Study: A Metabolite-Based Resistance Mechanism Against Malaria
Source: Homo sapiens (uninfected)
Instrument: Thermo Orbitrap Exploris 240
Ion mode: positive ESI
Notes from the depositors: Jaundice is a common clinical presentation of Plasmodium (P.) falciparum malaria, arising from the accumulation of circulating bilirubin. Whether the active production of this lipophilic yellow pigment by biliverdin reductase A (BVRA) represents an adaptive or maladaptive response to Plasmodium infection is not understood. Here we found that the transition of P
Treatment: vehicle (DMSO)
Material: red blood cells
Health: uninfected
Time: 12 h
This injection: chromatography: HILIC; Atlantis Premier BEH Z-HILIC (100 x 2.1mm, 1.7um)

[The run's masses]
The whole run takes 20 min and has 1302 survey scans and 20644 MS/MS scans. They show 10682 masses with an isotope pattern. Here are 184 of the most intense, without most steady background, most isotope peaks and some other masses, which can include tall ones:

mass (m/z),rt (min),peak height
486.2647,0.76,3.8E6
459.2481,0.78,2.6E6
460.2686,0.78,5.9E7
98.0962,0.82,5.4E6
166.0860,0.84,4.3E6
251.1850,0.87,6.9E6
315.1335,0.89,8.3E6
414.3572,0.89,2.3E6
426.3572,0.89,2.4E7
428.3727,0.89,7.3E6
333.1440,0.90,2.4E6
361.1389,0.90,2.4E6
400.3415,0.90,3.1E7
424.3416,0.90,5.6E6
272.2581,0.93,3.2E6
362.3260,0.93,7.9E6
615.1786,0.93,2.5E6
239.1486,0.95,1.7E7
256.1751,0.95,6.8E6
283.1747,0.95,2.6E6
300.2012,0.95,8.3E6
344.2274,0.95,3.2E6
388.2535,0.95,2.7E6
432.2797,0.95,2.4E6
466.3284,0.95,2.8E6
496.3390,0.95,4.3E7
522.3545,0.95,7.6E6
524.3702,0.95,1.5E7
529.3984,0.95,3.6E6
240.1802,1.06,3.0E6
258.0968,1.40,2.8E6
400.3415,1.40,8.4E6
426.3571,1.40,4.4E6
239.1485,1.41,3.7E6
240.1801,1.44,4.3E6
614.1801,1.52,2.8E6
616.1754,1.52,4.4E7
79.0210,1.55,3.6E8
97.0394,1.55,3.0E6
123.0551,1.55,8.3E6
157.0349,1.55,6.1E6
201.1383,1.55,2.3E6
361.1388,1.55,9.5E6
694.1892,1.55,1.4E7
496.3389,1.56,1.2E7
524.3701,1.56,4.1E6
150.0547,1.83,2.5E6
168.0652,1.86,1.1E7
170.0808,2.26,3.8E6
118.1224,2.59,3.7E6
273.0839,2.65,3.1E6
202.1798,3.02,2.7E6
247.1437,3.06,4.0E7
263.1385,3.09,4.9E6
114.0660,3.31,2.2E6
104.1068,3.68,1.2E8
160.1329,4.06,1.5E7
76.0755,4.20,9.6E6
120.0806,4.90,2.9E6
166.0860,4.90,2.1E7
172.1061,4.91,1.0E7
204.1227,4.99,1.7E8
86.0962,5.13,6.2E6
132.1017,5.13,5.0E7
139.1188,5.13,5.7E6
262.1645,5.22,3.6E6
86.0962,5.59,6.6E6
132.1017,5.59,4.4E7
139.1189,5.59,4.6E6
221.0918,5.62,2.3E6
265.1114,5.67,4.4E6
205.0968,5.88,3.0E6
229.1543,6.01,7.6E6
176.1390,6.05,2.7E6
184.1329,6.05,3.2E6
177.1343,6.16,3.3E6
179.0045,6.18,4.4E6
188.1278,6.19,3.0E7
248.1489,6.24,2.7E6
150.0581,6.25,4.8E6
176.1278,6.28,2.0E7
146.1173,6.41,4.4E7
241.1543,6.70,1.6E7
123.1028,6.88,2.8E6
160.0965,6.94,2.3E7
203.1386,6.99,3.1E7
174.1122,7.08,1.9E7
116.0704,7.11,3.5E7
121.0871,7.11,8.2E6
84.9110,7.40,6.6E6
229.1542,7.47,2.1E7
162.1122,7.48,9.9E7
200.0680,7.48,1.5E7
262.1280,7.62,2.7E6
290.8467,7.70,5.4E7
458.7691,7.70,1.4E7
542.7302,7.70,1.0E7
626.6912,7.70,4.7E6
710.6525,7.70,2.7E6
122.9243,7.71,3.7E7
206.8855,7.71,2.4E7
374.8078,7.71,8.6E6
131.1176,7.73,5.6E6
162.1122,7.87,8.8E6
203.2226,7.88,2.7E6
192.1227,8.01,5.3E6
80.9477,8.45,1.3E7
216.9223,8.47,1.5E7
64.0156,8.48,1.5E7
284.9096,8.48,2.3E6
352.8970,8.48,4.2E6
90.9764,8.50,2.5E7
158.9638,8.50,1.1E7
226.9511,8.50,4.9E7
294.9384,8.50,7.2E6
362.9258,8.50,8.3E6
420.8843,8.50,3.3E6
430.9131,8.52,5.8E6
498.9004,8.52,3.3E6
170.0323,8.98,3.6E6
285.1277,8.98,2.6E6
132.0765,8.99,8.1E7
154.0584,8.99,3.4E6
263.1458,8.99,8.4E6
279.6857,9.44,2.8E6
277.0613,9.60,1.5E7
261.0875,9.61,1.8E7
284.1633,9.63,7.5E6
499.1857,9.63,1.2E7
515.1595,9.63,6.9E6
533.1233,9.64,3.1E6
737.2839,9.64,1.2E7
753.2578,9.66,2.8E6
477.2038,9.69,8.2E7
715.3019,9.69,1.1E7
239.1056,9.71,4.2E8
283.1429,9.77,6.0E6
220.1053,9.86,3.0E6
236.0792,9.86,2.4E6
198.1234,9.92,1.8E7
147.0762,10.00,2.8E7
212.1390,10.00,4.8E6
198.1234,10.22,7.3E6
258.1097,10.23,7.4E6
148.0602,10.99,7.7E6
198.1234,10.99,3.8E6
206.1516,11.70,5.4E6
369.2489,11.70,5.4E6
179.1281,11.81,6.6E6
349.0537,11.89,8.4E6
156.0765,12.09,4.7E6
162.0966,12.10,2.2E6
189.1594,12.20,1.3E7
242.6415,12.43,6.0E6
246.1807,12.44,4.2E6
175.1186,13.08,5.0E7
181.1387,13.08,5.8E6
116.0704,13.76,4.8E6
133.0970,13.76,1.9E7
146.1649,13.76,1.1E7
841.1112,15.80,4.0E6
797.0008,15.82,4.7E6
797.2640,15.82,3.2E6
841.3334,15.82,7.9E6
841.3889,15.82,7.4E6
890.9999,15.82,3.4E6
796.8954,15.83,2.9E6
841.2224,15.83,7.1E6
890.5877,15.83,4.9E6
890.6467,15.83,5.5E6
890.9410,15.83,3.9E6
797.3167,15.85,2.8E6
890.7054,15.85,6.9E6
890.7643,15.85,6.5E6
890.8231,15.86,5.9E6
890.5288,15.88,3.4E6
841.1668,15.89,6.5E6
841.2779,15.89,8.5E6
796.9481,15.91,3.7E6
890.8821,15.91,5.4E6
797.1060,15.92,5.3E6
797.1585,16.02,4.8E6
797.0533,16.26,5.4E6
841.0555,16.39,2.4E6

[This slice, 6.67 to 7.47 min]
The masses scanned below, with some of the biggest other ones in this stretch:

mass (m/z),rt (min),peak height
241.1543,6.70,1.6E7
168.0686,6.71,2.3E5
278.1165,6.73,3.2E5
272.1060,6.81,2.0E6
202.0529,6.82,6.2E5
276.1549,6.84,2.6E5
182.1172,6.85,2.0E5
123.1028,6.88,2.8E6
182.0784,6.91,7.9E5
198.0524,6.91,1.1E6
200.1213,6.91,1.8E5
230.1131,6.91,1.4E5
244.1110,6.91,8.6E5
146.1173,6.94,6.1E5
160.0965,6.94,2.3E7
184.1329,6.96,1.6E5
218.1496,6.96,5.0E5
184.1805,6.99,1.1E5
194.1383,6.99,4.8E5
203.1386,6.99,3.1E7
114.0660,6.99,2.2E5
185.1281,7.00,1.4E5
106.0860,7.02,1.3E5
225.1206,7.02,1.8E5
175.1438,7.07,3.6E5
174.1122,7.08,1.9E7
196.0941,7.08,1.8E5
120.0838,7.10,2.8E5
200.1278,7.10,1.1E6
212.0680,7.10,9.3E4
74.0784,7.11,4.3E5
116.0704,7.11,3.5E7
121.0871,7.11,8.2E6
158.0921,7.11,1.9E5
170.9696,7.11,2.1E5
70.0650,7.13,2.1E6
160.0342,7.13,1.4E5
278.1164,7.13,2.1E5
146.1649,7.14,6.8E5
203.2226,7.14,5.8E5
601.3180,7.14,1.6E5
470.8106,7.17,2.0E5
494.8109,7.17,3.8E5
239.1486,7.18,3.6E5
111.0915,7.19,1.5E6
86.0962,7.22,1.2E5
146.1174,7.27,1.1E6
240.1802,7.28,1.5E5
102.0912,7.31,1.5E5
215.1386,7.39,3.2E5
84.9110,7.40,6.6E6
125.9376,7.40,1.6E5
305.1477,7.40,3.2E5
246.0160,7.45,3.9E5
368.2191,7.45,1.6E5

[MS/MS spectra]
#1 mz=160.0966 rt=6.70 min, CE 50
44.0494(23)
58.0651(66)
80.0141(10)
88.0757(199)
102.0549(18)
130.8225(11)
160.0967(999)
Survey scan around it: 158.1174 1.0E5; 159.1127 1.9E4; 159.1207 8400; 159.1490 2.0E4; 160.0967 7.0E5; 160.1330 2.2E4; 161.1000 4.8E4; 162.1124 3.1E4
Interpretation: Likely Betonicine, C[N+]1(C)CC(O)CC1C(=O)[O-] (C7H13NO3, [M+H]+). Confidence 0.86.
Peak assignments: 44.0494 C2H6N+; 58.0651 C3H8N+ dimethyliminium; 88.0757 C4H10NO+ (C3H4O2 lost); 102.0549 C4H8NO2+ (C3H6O lost); 160.0967 C7H14NO3+ precursor
Possible structures (probability): 86% Betonicine, C[N+]1(C)CC(O)CC1C(=O)[O-] as [M+H]+; 5% 4-methyl-1,4-oxazepane-6-carboxylic acid, CN1CCOCC(C(=O)O)C1 as [M+H]+; 4% 4-hydroxy-1,1-dimethyl-3-pyrrolidin-1-iumcarboxylic acid, C[N+]1(C)CC(O)C(C(=O)O)C1 as [M]+; 5% none of these

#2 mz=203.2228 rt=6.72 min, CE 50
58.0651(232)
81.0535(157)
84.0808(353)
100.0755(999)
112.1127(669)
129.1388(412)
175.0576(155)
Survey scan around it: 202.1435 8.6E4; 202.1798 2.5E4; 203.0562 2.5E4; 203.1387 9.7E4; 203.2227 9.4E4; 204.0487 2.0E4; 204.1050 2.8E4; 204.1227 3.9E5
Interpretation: The ion is C10H27N4+. This scan alone may not settle the call. The spectrum may be mixed.

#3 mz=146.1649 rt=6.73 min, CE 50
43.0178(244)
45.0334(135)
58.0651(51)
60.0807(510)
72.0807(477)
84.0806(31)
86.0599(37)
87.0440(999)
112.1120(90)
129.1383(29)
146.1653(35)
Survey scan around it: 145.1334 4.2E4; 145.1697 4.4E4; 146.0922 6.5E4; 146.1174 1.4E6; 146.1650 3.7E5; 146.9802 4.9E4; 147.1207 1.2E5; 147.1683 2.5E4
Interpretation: The ion is C7H20N3+. The spectrum may be mixed.

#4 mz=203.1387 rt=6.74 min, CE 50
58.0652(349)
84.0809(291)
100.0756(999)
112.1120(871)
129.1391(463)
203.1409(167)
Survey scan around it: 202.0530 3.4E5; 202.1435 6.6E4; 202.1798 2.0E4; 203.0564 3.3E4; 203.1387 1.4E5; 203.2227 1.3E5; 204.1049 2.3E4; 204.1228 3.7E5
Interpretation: [M+H]+ of C9H18N2O3; best candidate, uncertain: N-Acetylisoputreanine, CC(=O)NCCCNCCCC(=O)O. Confidence 0.57. The spectrum may be mixed.
Peak assignments: 58.0652 C3H8N+; 84.0809 C5H10N+; 100.0756 C5H10NO+; 112.1120 C7H14N+ (C2H5NO3 lost); 129.1391 C7H17N2+ (C2H2O3 lost); 203.1409 C9H19N2O3+ precursor
Possible structures for C9H18N2O3 [M+H]+ (probability): 57% N-Acetylisoputreanine, CC(=O)NCCCNCCCC(=O)O; 43% none of these

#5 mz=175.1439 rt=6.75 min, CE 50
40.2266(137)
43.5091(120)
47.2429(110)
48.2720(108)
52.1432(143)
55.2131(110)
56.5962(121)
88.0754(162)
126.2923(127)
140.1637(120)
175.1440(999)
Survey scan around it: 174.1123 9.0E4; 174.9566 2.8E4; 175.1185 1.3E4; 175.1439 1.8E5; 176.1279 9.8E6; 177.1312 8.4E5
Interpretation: The ion is C8H19N2O2+. This scan alone may not settle the call.

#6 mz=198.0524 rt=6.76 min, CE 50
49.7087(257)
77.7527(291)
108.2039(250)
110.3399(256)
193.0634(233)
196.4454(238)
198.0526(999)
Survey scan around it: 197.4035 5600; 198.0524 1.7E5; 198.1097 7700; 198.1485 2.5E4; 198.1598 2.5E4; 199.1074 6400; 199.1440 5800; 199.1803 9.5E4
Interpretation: Comes out with scan 1, and together they fit one molecule, C7H13NO3, as [M+H]+ there and [M+K]+ here. That would make the ion C7H13KNO3+.

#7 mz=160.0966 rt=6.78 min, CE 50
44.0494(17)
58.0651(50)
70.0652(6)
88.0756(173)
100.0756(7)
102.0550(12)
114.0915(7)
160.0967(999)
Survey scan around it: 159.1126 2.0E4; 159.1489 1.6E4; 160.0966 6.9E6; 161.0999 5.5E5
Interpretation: Likely Betonicine, C[N+]1(C)CC(O)CC1C(=O)[O-] (C7H13NO3, [M+H]+). Confidence 0.86.
Peak assignments: 44.0494 C2H6N+; 58.0651 C3H8N+ dimethyliminium; 88.0756 C4H10NO+ (C3H4O2 lost); 100.0756 C5H10NO+ (C2H4O2 lost); 102.0550 C4H8NO2+ (C3H6O lost); 160.0967 C7H14NO3+ precursor
Possible structures (probability): 86% Betonicine, C[N+]1(C)CC(O)CC1C(=O)[O-] as [M+H]+; 5% 4-methyl-1,4-oxazepane-6-carboxylic acid, CN1CCOCC(C(=O)O)C1 as [M+H]+; 4% 4-hydroxy-1,1-dimethyl-3-pyrrolidin-1-iumcarboxylic acid, C[N+]1(C)CC(O)C(C(=O)O)C1 as [M]+; 5% none of these

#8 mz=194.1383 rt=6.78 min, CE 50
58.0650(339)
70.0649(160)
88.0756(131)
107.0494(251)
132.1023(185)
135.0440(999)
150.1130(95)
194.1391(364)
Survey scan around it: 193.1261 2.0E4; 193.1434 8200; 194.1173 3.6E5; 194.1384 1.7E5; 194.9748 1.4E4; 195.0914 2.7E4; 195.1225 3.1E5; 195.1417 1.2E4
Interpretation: The ion is C8H20NO4+. The spectrum may be mixed.

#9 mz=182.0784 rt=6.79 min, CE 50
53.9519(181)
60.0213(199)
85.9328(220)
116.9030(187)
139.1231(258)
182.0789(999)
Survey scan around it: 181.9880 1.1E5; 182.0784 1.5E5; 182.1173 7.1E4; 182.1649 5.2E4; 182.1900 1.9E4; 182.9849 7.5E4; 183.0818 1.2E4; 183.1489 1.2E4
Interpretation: Elutes with scan 1, and the two masses fit one molecule, C7H13NO3, as [M+H]+ there and [M+Na]+ here. The ion is then C7H13NNaO3+.

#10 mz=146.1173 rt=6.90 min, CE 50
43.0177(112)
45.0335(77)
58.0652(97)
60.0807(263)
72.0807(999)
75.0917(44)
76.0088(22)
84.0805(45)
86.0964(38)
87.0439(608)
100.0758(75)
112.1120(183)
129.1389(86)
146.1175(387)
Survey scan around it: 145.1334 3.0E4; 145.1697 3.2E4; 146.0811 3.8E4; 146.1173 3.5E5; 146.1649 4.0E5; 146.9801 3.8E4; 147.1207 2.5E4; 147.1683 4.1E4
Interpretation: The ion is C7H16NO2+. Confidence 1.00.
Peak assignments: 43.0177 C2H3O+; 45.0335 C2H5O+; 58.0652 C3H8N+ (C4H8O2 lost); 60.0807 C3H10N+ (C4H6O2 lost); 72.0807 C4H10N+ (C3H6O2 lost); 84.0805 C5H10N+ (C2H6O2 lost); 87.0439 C4H7O2+ (C3H9N lost); 100.0758 C5H10NO+ (C2H6O lost); 146.1175 C7H16NO2+ precursor
Possible structures for C7H16NO2 [M]+ (probability): 26% 1-carboxypropan-2-yl(trimethyl)azanium, CC(CC(=O)O)[N+](C)(C)C; 5% 2-carboxypropyl(trimethyl)azanium, CC(C[N+](C)(C)C)C(=O)O; 5% Deoxycarnitine, C[N+](C)(C)CCCC(=O)O; 4% (2-hydroxy-3-oxobutyl)-trimethylazanium, CC(=O)C(O)C[N+](C)(C)C; 4% 1-acetyloxyethyl(trimethyl)azanium, CC(=O)OC(C)[N+](C)(C)C; 56% none of these

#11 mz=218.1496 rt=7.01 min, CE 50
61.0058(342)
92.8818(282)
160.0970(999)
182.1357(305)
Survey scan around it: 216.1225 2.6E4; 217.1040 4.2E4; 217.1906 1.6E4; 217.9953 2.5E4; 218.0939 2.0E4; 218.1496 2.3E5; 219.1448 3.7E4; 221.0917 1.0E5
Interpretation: Tentative composition C9H20N3O3+. This scan alone may not settle the call. Confidence 0.85.
Peak assignments: 160.0970 C7H14NO3+ (C2H6N2 lost)

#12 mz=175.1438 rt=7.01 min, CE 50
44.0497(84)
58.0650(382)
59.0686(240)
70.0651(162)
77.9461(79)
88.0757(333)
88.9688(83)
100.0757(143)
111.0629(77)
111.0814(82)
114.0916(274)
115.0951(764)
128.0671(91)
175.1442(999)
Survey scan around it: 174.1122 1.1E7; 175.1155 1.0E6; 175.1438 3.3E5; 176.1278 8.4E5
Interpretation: The ion is C8H19N2O2+. The spectrum may be mixed.

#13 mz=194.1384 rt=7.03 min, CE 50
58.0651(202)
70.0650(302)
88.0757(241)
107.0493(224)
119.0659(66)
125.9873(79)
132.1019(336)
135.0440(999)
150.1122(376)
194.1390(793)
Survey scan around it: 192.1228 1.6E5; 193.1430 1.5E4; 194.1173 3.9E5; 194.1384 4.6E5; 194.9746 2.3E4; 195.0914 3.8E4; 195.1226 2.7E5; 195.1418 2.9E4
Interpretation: The ion is C8H20NO4+. Confidence 0.98.
Peak assignments: 58.0651 C3H8N+; 70.0650 C4H8N+; 88.0757 C4H10NO+; 132.1019 C6H14NO2+ (C2H6O2 lost); 150.1122 C6H16NO3+ (C2H4O lost); 194.1390 C8H20NO4+ precursor

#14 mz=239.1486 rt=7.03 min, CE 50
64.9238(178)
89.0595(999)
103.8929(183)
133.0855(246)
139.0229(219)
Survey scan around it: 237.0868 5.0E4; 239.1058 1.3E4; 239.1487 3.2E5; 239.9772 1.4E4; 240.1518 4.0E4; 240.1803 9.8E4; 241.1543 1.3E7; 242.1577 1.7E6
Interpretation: [M+H]+ of C10H22O6; best candidate, uncertain: pentaethylene glycol, OCCOCCOCCOCCOCCO. Confidence 0.59. Likely class: Organooxygen compounds.
Peak assignments: 89.0595 C4H9O2+; 133.0855 C6H13O3+; 139.0229 C3H7O6+
Possible structures for C10H22O6 [M+H]+ (probability): 59% pentaethylene glycol, OCCOCCOCCOCCOCCO; 41% none of these

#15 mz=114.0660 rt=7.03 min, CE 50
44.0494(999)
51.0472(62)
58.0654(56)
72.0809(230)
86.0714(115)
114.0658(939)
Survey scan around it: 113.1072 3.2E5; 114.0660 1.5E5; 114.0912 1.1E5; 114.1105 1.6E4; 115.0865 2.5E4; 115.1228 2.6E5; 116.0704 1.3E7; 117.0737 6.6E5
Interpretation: Likely Creatinine, CN1CC(=O)NC1=N (C4H7N3O, [M+H]+). Confidence 0.87.
Peak assignments: 44.0494 C2H6N+ (C2H2N2O lost); 58.0654 C3H8N+ (CN2O lost); 86.0714 C3H8N3+ (CO lost); 114.0658 C4H8N3O+ precursor
Possible structures for C4H7N3O [M+H]+ (probability): 87% Creatinine, CN1CC(=O)NC1=N; 13% none of these

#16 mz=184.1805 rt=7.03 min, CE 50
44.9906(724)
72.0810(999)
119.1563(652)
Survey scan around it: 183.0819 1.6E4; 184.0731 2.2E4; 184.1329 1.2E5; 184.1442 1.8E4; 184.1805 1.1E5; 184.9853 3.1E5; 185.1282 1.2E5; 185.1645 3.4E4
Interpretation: C10H22N3+; most likely C10H21N3 as [M+H]+. No structure assigned. The spectrum may be mixed.

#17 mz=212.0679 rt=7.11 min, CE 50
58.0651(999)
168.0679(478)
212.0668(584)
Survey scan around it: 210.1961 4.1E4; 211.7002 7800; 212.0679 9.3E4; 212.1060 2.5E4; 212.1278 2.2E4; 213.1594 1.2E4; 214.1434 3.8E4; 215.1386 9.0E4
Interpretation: The ion is C8H15KNO3+. Another ion of the same compound would help confirm this. Confidence 0.97.
Peak assignments: 58.0651 C3H8N+; 212.0668 C8H15KNO3+ precursor

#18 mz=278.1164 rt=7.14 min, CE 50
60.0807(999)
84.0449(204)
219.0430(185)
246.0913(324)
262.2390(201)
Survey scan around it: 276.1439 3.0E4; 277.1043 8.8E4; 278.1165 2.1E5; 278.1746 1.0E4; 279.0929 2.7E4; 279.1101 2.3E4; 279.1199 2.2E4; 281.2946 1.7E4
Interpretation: The ion is C10H20N3O4S+. Confidence 0.95.
Peak assignments: 60.0807 C3H10N+; 84.0449 C4H6NO+; 219.0430 C7H11N2O4S+ (C3H9N lost); 246.0913 C9H16N3O3S+ (CH4O lost)

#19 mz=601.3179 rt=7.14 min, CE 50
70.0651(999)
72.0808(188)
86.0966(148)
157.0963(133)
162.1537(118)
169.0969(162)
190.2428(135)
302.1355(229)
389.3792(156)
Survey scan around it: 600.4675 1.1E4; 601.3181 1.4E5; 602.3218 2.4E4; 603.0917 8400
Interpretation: C26H45N6O10+; most likely C26H44N6O10 as [M+H]+. No structure assigned. Confidence 0.97.
Peak assignments: 70.0651 C4H8N+; 72.0808 C4H10N+; 86.0966 C5H12N+; 157.0963 C7H13N2O2+; 169.0969 C8H13N2O2+; 302.1355 C14H22O7+•

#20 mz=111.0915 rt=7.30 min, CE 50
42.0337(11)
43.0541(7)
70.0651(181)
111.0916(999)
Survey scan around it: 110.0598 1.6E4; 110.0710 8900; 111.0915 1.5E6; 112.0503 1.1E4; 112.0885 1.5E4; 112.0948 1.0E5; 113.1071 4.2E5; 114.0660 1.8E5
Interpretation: The ion is C6H11N2+. Confidence 0.99.
Peak assignments: 42.0337 C2H4N+ (C4H7N lost); 43.0541 C3H7+ (C3H4N2 lost); 70.0651 C4H8N+ (C2H3N lost); 111.0916 C6H11N2+ precursor

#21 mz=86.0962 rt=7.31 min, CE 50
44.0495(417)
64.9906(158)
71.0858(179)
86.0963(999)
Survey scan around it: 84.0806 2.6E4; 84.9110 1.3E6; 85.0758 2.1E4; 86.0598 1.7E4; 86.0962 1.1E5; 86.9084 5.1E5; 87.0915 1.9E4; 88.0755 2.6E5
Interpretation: The ion is C5H12N+. Possibly formed in the source. Confidence 0.99.
Peak assignments: 44.0495 C2H6N+ (C3H6 lost); 86.0963 C5H12N+ precursor

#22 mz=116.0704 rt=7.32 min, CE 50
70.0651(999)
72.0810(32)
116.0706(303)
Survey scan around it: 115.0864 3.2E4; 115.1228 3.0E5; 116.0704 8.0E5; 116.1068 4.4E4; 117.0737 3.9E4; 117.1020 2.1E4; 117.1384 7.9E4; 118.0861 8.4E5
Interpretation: Proline, O=C(O)C1CCCN1; C5H9NO2, [M+H]+. No standard was run. Confidence 0.96.
Peak assignments: 70.0651 C4H8N+ pyrrolinium (proline/pyrrolidine immonium); 116.0706 C5H10NO2+ precursor
Possible structures for C5H9NO2 [M+H]+ (probability): 96% Proline, O=C(O)C1CCCN1; 4% none of these

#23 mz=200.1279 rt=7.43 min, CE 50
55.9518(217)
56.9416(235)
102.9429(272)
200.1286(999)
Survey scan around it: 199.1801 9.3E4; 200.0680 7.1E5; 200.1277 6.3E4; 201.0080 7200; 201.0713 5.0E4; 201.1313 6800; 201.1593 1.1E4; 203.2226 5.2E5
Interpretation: Tentative composition C10H18NO3+. The spectrum may be mixed.

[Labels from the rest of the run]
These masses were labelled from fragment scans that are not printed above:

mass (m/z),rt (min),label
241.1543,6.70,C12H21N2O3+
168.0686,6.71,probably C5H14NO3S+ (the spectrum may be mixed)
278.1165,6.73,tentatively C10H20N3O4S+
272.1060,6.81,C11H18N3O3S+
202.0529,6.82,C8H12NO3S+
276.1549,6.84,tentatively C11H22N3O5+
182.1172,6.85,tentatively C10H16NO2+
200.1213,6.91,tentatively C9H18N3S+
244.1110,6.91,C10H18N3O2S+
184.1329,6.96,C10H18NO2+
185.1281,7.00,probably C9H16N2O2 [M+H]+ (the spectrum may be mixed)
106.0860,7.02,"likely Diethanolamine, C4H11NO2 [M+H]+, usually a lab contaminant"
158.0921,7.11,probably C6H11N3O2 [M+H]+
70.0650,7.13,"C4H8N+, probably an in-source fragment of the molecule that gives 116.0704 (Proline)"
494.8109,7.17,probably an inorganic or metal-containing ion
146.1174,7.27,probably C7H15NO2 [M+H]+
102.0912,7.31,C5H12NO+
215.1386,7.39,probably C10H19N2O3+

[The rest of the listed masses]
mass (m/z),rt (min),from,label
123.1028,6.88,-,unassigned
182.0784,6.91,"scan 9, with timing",probably [M+Na]+ of the molecule that gives 160.0965 (likely Betonicine)
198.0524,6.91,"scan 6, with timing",probably [M+K]+ of the molecule that gives 160.0965 (likely Betonicine)
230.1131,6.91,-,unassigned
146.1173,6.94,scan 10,C7H16NO2+
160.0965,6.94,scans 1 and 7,"likely Betonicine, C7H13NO3 [M+H]+"
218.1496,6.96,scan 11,tentatively C9H20N3O3+
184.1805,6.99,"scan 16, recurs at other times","probably C10H21N3 [M+H]+ (the spectrum may be mixed) (perhaps background, or a peak's tail)"
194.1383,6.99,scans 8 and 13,probably C8H20NO4+ (the spectrum may be mixed)
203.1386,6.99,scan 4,"tentatively N-Acetylisoputreanine, C9H18N2O3 [M+H]+ (the spectrum may be mixed)"
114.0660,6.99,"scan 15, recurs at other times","likely Creatinine, C4H7N3O [M+H]+ (perhaps background, or a peak's tail)"
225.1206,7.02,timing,probably [M+Na]+ of the molecule that gives 203.1386 (tentatively N-Acetylisoputreanine)
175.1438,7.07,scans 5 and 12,probably C8H19N2O2+
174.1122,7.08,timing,probably [M+H]+ of the molecule that gives 212.0680 (C8H15NO3)
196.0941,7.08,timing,probably [M+Na]+ of the molecule that gives 212.0680 (C8H15NO3)
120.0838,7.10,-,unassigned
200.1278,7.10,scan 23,tentatively C10H18NO3+ (the spectrum may be mixed)
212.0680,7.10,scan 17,"probably C8H15KNO3+, which with 174.1122 and 196.0941 fits [M+K]+ of C8H15NO3"
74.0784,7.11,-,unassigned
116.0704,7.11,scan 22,"Proline, C5H9NO2 [M+H]+"
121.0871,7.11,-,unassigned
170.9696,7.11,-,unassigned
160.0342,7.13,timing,probably [M+2Na-H]+ of the molecule that gives 116.0704 (Proline)
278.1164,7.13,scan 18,C10H20N3O4S+
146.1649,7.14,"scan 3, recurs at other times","probably C7H20N3+ (the spectrum may be mixed) (perhaps background, or a peak's tail)"
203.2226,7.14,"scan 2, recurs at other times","probably C10H27N4+ (the spectrum may be mixed) (perhaps background, or a peak's tail)"
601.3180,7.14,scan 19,probably C26H44N6O10 [M+H]+
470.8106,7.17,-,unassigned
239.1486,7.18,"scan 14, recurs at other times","tentatively pentaethylene glycol, C10H22O6 [M+H]+, usually a lab contaminant (perhaps background, or a peak's tail)"
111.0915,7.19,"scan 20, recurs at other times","C6H11N2+ (perhaps background, or a peak's tail)"
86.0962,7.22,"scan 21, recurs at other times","C5H12N+ (perhaps background, or a peak's tail)"
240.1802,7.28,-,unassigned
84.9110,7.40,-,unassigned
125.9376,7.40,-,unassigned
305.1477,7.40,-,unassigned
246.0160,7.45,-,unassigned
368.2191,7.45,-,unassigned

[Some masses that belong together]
- At 6.94 min, 3 masses probably come from one molecule, likely Betonicine (C7H13NO3): 160.0965 [M+H]+, 182.0784 [M+Na]+ and 198.0524 [M+K]+.
- At 6.99 min, 2 masses probably come from one molecule, tentatively N-Acetylisoputreanine (C9H18N2O3): 203.1386 [M+H]+ and 225.1206 [M+Na]+.
- At 7.10 min, 3 masses probably come from one molecule, C8H15NO3: 212.0680 [M+K]+, 174.1122 [M+H]+ and 196.0941 [M+Na]+.
- At 7.11 min, 3 masses probably come from one molecule, Proline (C5H9NO2): 116.0704 [M+H]+, 160.0342 [M+2Na-H]+ and 70.0650 fragment.